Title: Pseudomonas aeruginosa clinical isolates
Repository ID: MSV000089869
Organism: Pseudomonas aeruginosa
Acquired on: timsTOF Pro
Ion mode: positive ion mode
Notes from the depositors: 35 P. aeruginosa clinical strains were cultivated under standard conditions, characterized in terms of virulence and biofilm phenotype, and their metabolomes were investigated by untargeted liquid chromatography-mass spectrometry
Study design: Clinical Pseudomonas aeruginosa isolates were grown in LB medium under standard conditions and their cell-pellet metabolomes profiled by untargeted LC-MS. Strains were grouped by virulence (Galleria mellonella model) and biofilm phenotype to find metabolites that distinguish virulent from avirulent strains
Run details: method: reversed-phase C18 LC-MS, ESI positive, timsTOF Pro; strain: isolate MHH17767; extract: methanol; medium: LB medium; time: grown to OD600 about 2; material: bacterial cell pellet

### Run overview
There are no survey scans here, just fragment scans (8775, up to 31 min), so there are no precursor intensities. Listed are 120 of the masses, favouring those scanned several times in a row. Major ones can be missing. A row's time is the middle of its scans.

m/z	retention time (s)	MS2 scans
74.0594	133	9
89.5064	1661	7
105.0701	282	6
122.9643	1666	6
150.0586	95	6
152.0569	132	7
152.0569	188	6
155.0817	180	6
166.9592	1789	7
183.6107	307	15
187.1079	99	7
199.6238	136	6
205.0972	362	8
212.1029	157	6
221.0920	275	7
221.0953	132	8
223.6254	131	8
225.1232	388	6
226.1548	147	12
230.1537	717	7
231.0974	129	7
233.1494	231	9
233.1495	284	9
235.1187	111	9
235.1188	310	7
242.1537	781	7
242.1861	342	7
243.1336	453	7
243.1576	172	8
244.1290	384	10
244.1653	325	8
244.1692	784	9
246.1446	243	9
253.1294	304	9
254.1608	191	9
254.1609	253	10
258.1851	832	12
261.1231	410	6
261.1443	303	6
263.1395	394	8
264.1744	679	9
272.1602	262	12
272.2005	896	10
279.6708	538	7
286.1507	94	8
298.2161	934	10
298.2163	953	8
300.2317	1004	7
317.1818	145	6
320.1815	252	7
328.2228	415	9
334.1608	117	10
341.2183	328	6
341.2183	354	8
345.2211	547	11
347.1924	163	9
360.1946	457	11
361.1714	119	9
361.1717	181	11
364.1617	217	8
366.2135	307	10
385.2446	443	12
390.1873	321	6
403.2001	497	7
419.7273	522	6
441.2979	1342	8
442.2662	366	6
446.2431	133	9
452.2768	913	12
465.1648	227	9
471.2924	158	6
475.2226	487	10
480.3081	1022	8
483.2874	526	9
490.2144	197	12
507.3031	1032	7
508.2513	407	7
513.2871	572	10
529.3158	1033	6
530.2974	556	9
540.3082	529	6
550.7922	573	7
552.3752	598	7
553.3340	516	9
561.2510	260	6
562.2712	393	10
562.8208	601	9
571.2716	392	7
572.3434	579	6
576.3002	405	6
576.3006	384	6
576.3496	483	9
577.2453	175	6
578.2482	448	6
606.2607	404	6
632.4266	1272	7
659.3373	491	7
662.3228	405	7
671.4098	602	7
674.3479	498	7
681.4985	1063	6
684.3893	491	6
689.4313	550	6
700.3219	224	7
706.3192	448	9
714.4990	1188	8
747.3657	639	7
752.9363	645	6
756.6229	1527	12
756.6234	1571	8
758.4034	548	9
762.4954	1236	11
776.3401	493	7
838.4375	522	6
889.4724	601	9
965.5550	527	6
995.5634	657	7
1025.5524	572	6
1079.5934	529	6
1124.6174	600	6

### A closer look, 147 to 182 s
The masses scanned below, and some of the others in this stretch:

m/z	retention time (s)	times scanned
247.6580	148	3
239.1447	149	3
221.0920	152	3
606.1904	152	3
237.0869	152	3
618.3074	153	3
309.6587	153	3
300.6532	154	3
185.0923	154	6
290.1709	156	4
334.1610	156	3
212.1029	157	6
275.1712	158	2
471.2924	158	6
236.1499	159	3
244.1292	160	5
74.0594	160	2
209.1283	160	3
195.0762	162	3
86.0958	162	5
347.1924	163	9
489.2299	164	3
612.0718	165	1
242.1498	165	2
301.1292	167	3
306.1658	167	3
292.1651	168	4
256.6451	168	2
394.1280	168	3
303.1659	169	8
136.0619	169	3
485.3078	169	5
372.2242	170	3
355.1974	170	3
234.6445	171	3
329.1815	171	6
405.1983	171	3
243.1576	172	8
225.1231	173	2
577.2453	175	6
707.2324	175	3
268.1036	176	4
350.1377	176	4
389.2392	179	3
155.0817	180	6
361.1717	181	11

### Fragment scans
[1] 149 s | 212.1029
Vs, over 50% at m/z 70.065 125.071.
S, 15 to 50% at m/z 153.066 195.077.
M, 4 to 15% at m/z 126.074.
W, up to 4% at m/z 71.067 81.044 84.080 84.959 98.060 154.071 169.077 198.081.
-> Ion C9H14N3O3+, likely [M+H]+ of C9H13N3O3; structure open. Likely class: Carboxylic acids and derivatives.
Structure candidates for C9H13N3O3 [M+H]+, most likely first:
  NC(=O)CC1NC(=O)C2CCCN2C1=O (in silico) 12%
  not listed 88%
Peaks:
  70.065: C4H8N+
  125.071: C6H9N2O+
  153.066: C7H9N2O2+
  195.077: C9H11N2O3+

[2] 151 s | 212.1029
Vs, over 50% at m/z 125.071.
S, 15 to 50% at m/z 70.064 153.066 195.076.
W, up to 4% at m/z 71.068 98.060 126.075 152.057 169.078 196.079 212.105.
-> Ion C9H14N3O3+, likely [M+H]+ of C9H13N3O3; structure open. Likely class: Carboxylic acids and derivatives.
Structure candidates for C9H13N3O3 [M+H]+, most likely first:
  NC(=O)CC1NC(=O)C2CCCN2C1=O (in silico) 12%
  not listed 88%
Peaks:
  70.064: C4H8N+
  125.071: C6H9N2O+
  153.066: C7H9N2O2+
  195.076: C9H11N2O3+
  212.105: C9H14N3O3+ (precursor)

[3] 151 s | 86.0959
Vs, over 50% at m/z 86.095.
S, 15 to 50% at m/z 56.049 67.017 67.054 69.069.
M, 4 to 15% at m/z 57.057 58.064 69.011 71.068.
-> The ion is C5H12N+. Possibly formed in the source.
Peaks:
  56.049: C3H6N+
  69.069: C5H9+

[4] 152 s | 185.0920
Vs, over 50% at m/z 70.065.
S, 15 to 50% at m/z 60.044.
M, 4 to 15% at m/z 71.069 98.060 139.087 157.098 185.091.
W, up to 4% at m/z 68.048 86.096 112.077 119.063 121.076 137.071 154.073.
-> The ion is C8H13N2O3+. Likely class: Carboxylic acids and derivatives.
Structure candidates for C8H12N2O3 [M+H]+, most likely first:
  O=C1NC(CO)C(=O)N2CCCC12 47%
  not listed 53%
Peaks:
  60.044: C2H6NO+
  70.065: C4H8N+
  98.060: C5H8NO+
  139.087: C7H11N2O+
  157.098: C7H13N2O2+
  185.091: C8H13N2O3+ (precursor)

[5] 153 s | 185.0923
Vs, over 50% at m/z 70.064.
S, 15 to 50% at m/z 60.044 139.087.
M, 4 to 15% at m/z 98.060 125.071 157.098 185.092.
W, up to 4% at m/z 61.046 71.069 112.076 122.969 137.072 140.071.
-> The ion is C8H13N2O3+. Likely class: Carboxylic acids and derivatives.
Structure candidates for C8H12N2O3 [M+H]+, most likely first:
  O=C1NC(CO)C(=O)N2CCCC12 47%
  not listed 53%
Peaks:
  60.044: C2H6NO+
  70.064: C4H8N+
  98.060: C5H8NO+
  125.071: C6H9N2O+
  139.087: C7H11N2O+
  157.098: C7H13N2O2+
  185.092: C8H13N2O3+ (precursor)

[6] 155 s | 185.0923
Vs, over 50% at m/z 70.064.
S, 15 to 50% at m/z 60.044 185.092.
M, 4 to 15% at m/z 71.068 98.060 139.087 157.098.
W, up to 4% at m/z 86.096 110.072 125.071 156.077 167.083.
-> The ion is C8H13N2O3+. Likely class: Carboxylic acids and derivatives.
Structure candidates for C8H12N2O3 [M+H]+, most likely first:
  O=C1NC(CO)C(=O)N2CCCC12 47%
  not listed 53%
Peaks:
  60.044: C2H6NO+
  70.064: C4H8N+
  98.060: C5H8NO+
  139.087: C7H11N2O+
  157.098: C7H13N2O2+
  185.092: C8H13N2O3+ (precursor)

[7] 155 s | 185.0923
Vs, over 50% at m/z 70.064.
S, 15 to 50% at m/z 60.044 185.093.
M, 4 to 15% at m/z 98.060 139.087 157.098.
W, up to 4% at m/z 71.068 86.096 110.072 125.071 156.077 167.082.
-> The ion is C8H13N2O3+. Likely class: Carboxylic acids and derivatives.
Structure candidates for C8H12N2O3 [M+H]+, most likely first:
  O=C1NC(CO)C(=O)N2CCCC12 47%
  not listed 53%
Peaks:
  60.044: C2H6NO+
  70.064: C4H8N+
  98.060: C5H8NO+
  139.087: C7H11N2O+
  157.098: C7H13N2O2+
  185.093: C8H13N2O3+ (precursor)

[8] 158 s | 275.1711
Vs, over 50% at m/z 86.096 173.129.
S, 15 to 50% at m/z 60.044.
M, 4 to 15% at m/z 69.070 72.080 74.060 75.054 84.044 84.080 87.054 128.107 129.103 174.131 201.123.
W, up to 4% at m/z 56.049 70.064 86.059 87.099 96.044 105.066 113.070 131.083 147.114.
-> Ion C11H23N4O4+, likely [M+H]+ of C11H22N4O4; structure open. Likely class: Carboxylic acids and derivatives.
Structure candidates for C11H22N4O4 [M+H]+, most likely first:
  CCC(C)C(NC(=O)C(N)CO)C(=O)NCC(N)=O (in silico) 16%
  CC(C)CC(NC(=O)C(N)CO)C(=O)NCC(N)=O 10%
  not listed 74%
Peaks:
  60.044: C2H6NO+
  69.070: C5H9+
  72.080: C4H10N+
  74.060: C3H8NO+
  84.044: C4H6NO+
  84.080: C5H10N+
  86.096: C5H12N+
  128.107: C7H14NO+
  129.103: C6H13N2O+
  173.129: C8H17N2O2+
  201.123: C9H17N2O3+

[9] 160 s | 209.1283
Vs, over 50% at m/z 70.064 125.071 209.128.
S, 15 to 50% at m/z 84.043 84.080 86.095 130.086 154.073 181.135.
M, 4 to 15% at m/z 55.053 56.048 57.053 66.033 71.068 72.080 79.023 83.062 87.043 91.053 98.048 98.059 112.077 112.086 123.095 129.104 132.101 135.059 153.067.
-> The ion is C11H17N2O2+. Likely class: Carboxylic acids and derivatives.
Peaks:
  70.064: C4H8N+
  72.080: C4H10N+
  84.080: C5H10N+
  91.053: C7H7+
  98.059: C5H8NO+
  125.071: C6H9N2O+
  130.086: C6H12NO2+
  132.101: C6H14NO2+
  153.067: C7H9N2O2+
  154.073: C7H10N2O2+•
  209.128: C11H17N2O2+ (precursor)

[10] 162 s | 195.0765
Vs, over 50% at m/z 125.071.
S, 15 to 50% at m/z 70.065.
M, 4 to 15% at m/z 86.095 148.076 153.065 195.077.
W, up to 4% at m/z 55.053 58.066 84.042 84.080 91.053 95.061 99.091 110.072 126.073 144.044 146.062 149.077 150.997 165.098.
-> The ion is C9H11N2O3+.
Peaks:
  70.065: C4H8N+
  125.071: C6H9N2O+
  153.065: C7H9N2O2+
  195.077: C9H11N2O3+ (precursor)

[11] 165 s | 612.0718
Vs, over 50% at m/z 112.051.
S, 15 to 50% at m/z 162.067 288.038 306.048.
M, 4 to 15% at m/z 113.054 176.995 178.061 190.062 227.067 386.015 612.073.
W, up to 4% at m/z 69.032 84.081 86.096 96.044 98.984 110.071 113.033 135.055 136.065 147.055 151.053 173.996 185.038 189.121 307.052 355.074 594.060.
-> Ion C18H24N5O15P2+, likely [M+H]+ of C18H23N5O15P2; structure open. Likely class: Pyrimidine nucleotides.
Structure candidates for C18H23N5O15P2 [M+H]+, most likely first:
  Nc1ccn(C2OC3COP(=O)(O)OC4C(COP(=O)(O)OC3C2O)OC(n2ccc(=O)[nH]c2=O)C4O)c(=O)n1 11%
  Nc1ccn(C2OC(COP(=O)(O)OC3C(CO)OC(n4ccc(=O)[nH]c4=O)C3O)C3OP(=O)(O)OC32)c(=O)n1 (in silico) 6%
  not listed 83%
Peaks:
  112.051: C4H6N3O+
  162.067: C8H8N3O+
  176.995: C5H6O5P+
  178.061: C8H8N3O2+
  612.073: C18H24N5O15P2+ (precursor)

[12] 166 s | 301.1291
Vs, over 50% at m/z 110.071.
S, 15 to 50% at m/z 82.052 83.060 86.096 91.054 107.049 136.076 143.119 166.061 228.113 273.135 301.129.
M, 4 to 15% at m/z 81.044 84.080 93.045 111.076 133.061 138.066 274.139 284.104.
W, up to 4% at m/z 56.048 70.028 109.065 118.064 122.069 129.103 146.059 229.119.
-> Ion C15H17N4O3+, likely [M+H]+ of C15H16N4O3; structure open. Likely class: Carboxylic acids and derivatives.
Structure candidates, most likely first:
  O=C1NC(Cc2cnc[nH]2)C(=O)NC1Cc1ccc(O)cc1 as [M+H]+ (in silico) 19%
  YH dipeptide, NC(Cc1ccc(O)cc1)C(=O)NC(Cc1cnc[nH]1)C(=O)O as [M+H-H2O]+ 5%
  not listed 76%
Peaks:
  81.044: C4H5N2+
  83.060: C4H7N2+
  86.096: C5H12N+
  91.054: C7H7+
  93.045: C5H5N2+
  107.049: C7H7O+
  110.071: C5H8N3+
  133.061: C4H9N2O3+
  136.076: C8H10NO+
  138.066: C6H8N3O+
  166.061: C7H8N3O2+
  228.113: C13H14N3O+
  273.135: C14H17N4O2+
  284.104: C15H14N3O3+
  301.129: C15H17N4O3+ (precursor)

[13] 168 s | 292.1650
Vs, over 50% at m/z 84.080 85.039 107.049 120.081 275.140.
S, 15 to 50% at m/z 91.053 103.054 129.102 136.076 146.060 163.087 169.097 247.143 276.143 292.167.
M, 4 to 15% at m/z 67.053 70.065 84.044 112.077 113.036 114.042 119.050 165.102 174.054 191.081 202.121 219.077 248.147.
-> The ion is C15H22N3O3+. Likely class: Carboxylic acids and derivatives.
Peaks:
  70.065: C4H8N+
  84.044: C4H6NO+
  84.080: C5H10N+
  85.039: C3H5N2O+
  91.053: C7H7+
  103.054: C8H7+
  107.049: C7H7O+
  112.077: C6H10NO+
  119.050: C8H7O+
  120.081: C8H10N+
  129.102: C6H13N2O+
  136.076: C8H10NO+
  146.060: C9H8NO+
  163.087: C9H11N2O+
  165.102: C9H13N2O+
  169.097: C8H13N2O2+
  174.054: C10H8NO2+
  191.081: C10H11N2O2+
  219.077: C11H11N2O3+
  247.143: C14H19N2O2+
  275.140: C15H19N2O3+
  292.167: C15H22N3O3+ (precursor)

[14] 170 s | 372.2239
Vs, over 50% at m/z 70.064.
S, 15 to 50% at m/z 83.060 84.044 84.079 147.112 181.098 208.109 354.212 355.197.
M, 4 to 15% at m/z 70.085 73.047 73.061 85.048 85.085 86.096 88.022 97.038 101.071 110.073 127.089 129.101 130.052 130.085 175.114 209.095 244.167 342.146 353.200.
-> Ion C16H30N5O5+, likely [M+H]+ of C16H29N5O5; structure open.
Structure candidates for C16H29N5O5 [M+H]+, most likely first:
  Gln-Pro-Lys, NCCCCC(NC(=O)C1CCCN1C(=O)C(N)CCC(N)=O)C(=O)O 34%
  not listed 66%
Peaks:
  70.064: C4H8N+
  83.060: C4H7N2+
  84.044: C4H6NO+
  86.096: C5H12N+
  101.071: C4H9N2O+
  129.101: C6H13N2O+
  130.085: C6H12NO2+
  181.098: C9H13N2O2+
  208.109: C10H14N3O2+
  355.197: C16H27N4O5+

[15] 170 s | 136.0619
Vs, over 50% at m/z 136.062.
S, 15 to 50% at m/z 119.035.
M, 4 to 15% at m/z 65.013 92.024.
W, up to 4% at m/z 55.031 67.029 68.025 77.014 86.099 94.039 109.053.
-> C5H5N5, seen as [M+H]+. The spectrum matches Adenine, Nc1ncnc2[nH]cnc12 (MSI level 2). Class: Organoheterocyclic compounds > Imidazopyrimidines.
Peaks:
  65.013: C3HN2+
  67.029: C3H3N2+
  92.024: C4H2N3+
  94.039: C4H4N3+
  119.035: C5H3N4+
  136.062: C5H6N5+ (precursor)

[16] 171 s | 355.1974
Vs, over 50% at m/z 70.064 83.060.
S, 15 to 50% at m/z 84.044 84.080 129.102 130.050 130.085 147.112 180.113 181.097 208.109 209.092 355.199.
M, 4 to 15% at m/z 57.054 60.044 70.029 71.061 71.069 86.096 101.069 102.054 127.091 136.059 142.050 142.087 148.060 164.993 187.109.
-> Appears at about the same time as scan 14, and the two masses fit one molecule, C16H29N5O5, as [M+H]+ there and [M+H-NH3]+ here. From this scan alone: [M+H]+ of C16H26N4O5; probably PyroGlu-Pro-Lys, NCCCCC(NC(=O)C1CCCN1C(=O)C1CCC(=O)N1)C(=O)O or a near isomer.
Structure candidates for C16H26N4O5 [M+H]+, most likely first:
  PyroGlu-Pro-Lys, NCCCCC(NC(=O)C1CCCN1C(=O)C1CCC(=O)N1)C(=O)O 29%
  not listed 71%
Peaks:
  60.044: C2H6NO+
  70.029: C3H4NO+
  70.064: C4H8N+
  71.061: C3H7N2+
  83.060: C4H7N2+
  84.044: C4H6NO+
  84.080: C5H10N+
  86.096: C5H12N+
  129.102: C6H13N2O+
  130.050: C5H8NO3+
  142.050: C6H8NO3+
  142.087: C7H12NO2+
  148.060: C5H10NO4+
  180.113: C9H14N3O+
  181.097: C9H13N2O2+
  187.109: C8H15N2O3+
  208.109: C10H14N3O2+
  209.092: C10H13N2O3+
  355.199: C16H27N4O5+ (precursor)

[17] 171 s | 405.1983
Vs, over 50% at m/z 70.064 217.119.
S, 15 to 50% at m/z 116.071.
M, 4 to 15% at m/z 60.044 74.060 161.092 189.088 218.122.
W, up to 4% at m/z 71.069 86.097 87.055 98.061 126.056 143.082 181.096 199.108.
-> Ion C16H29N4O8+, likely [M+H]+ of C16H28N4O8; structure open. Likely class: Polypeptides.
Structure candidates for C16H28N4O8 [M+H]+, most likely first:
  CC(O)C(NC(=O)C1CCCN1C(=O)C(NC(=O)C(N)CO)C(C)O)C(=O)O (in silico) 18%
  not listed 82%
Peaks:
  60.044: C2H6NO+
  70.064: C4H8N+
  74.060: C3H8NO+
  116.071: C5H10NO2+
  161.092: C6H13N2O3+
  189.088: C7H13N2O4+
  217.119: C9H17N2O4+

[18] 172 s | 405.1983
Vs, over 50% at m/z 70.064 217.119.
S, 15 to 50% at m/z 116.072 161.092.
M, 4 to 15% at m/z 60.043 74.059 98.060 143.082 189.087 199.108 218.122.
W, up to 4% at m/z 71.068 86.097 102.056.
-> Ion C16H29N4O8+, likely [M+H]+ of C16H28N4O8; structure open. Likely class: Polypeptides.
Structure candidates for C16H28N4O8 [M+H]+, most likely first:
  CC(O)C(NC(=O)C1CCCN1C(=O)C(NC(=O)C(N)CO)C(C)O)C(=O)O (in silico) 18%
  not listed 82%
Peaks:
  70.064: C4H8N+
  98.060: C5H8NO+
  116.072: C5H10NO2+
  143.082: C6H11N2O2+
  161.092: C6H13N2O3+
  189.087: C7H13N2O4+
  199.108: C9H15N2O3+
  217.119: C9H17N2O4+

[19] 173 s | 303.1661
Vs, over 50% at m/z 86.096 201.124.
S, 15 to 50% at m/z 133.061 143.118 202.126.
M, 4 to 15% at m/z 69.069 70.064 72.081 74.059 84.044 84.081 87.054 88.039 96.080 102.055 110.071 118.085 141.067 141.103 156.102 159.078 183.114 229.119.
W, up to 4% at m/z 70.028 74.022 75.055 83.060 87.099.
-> Ion C12H23N4O5+, likely [M+H]+ of C12H22N4O5; structure open. Likely class: Polypeptides.
Peaks:
  69.069: C5H9+
  70.064: C4H8N+
  72.081: C4H10N+
  74.059: C3H8NO+
  84.044: C4H6NO+
  84.081: C5H10N+
  86.096: C5H12N+
  88.039: C3H6NO2+
  96.080: C6H10N+
  102.055: C4H8NO2+
  110.071: C5H8N3+
  118.085: C5H12NO2+
  133.061: C4H9N2O3+
  141.067: C6H9N2O2+
  141.103: C7H13N2O+
  143.118: C7H15N2O+
  156.102: C8H14NO2+
  183.114: C9H15N2O2+
  201.124: C9H17N2O3+
  229.119: C10H17N2O4+

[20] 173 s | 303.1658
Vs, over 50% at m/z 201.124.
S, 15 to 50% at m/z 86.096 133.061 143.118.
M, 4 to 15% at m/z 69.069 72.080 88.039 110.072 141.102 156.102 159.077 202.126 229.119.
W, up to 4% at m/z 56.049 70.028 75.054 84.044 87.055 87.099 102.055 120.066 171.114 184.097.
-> Ion C12H23N4O5+, likely [M+H]+ of C12H22N4O5; structure open. Likely class: Polypeptides.
Peaks:
  69.069: C5H9+
  72.080: C4H10N+
  86.096: C5H12N+
  88.039: C3H6NO2+
  110.072: C5H8N3+
  133.061: C4H9N2O3+
  141.102: C7H13N2O+
  143.118: C7H15N2O+
  156.102: C8H14NO2+
  159.077: C6H11N2O3+
  201.124: C9H17N2O3+
  229.119: C10H17N2O4+

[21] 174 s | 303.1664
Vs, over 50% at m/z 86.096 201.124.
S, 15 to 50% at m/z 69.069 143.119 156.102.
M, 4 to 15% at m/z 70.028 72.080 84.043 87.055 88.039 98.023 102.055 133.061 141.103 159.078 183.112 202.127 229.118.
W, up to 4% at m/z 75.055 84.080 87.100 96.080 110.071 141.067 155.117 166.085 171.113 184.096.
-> Ion C12H23N4O5+, likely [M+H]+ of C12H22N4O5; structure open. Likely class: Polypeptides.
Peaks:
  69.069: C5H9+
  70.028: C3H4NO+
  72.080: C4H10N+
  86.096: C5H12N+
  87.055: C3H7N2O+
  88.039: C3H6NO2+
  98.023: C4H4NO2+
  102.055: C4H8NO2+
  133.061: C4H9N2O3+
  141.103: C7H13N2O+
  143.119: C7H15N2O+
  156.102: C8H14NO2+
  183.112: C9H15N2O2+
  201.124: C9H17N2O3+
  229.118: C10H17N2O4+

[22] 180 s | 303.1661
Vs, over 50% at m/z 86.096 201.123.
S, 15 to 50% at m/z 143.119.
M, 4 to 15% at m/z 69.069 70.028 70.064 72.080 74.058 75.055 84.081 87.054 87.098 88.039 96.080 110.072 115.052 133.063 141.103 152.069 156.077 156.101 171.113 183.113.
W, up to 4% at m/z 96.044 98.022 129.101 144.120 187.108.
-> Ion C12H23N4O5+, likely [M+H]+ of C12H22N4O5; structure open. Likely class: Polypeptides.
Peaks:
  69.069: C5H9+
  70.028: C3H4NO+
  75.055: C2H7N2O+
  84.081: C5H10N+
  86.096: C5H12N+
  88.039: C3H6NO2+
  110.072: C5H8N3+
  141.103: C7H13N2O+
  143.119: C7H15N2O+
  156.077: C6H10N3O2+
  156.101: C8H14NO2+
  171.113: C8H15N2O2+
  183.113: C9H15N2O2+
  201.123: C9H17N2O3+

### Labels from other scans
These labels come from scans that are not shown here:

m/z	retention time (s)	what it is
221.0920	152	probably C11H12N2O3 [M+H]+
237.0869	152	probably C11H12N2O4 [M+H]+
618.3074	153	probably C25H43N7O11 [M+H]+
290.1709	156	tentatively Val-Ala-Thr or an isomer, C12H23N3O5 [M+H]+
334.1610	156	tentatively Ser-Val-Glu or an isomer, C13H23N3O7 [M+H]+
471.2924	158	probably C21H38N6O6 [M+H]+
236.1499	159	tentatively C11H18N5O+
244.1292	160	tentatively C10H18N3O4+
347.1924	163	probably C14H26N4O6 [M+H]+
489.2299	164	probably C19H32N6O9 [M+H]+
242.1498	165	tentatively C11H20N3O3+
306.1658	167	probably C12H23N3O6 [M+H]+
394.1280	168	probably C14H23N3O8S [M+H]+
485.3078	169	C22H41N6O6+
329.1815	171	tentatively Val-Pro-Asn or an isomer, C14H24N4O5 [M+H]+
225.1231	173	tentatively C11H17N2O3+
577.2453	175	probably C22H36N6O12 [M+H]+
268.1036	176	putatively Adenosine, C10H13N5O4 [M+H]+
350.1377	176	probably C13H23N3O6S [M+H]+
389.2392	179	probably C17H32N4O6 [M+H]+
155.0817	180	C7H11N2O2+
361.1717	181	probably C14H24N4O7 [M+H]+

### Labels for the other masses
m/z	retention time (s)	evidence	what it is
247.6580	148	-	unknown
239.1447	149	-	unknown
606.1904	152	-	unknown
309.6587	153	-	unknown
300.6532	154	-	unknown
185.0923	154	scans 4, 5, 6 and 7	C8H13N2O3+
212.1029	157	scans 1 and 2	probably C9H13N3O3 [M+H]+
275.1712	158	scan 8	probably C11H22N4O4 [M+H]+
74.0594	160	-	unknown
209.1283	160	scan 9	C11H17N2O2+
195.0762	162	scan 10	C9H11N2O3+
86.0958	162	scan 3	C5H12N+
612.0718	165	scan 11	probably C18H23N5O15P2 [M+H]+
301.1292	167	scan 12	probably C15H16N4O3 [M+H]+
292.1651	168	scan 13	C15H22N3O3+
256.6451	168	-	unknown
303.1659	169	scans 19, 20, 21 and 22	probably C12H22N4O5 [M+H]+
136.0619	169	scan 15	putatively Adenine, C5H5N5 [M+H]+
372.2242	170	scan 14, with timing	probably [M+NH4]+ of the molecule that gives 355.1974 (likely PyroGlu-Pro-Lys or an isomer)
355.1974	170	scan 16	likely PyroGlu-Pro-Lys or an isomer, C16H26N4O5 [M+H]+
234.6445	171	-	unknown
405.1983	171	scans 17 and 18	probably C16H28N4O8 [M+H]+
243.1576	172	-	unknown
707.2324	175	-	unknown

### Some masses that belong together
- At 170 s, 2 masses probably come from one molecule, likely PyroGlu-Pro-Lys or an isomer (C16H26N4O5): 355.1974 [M+H]+ and 372.2242 [M+NH4]+.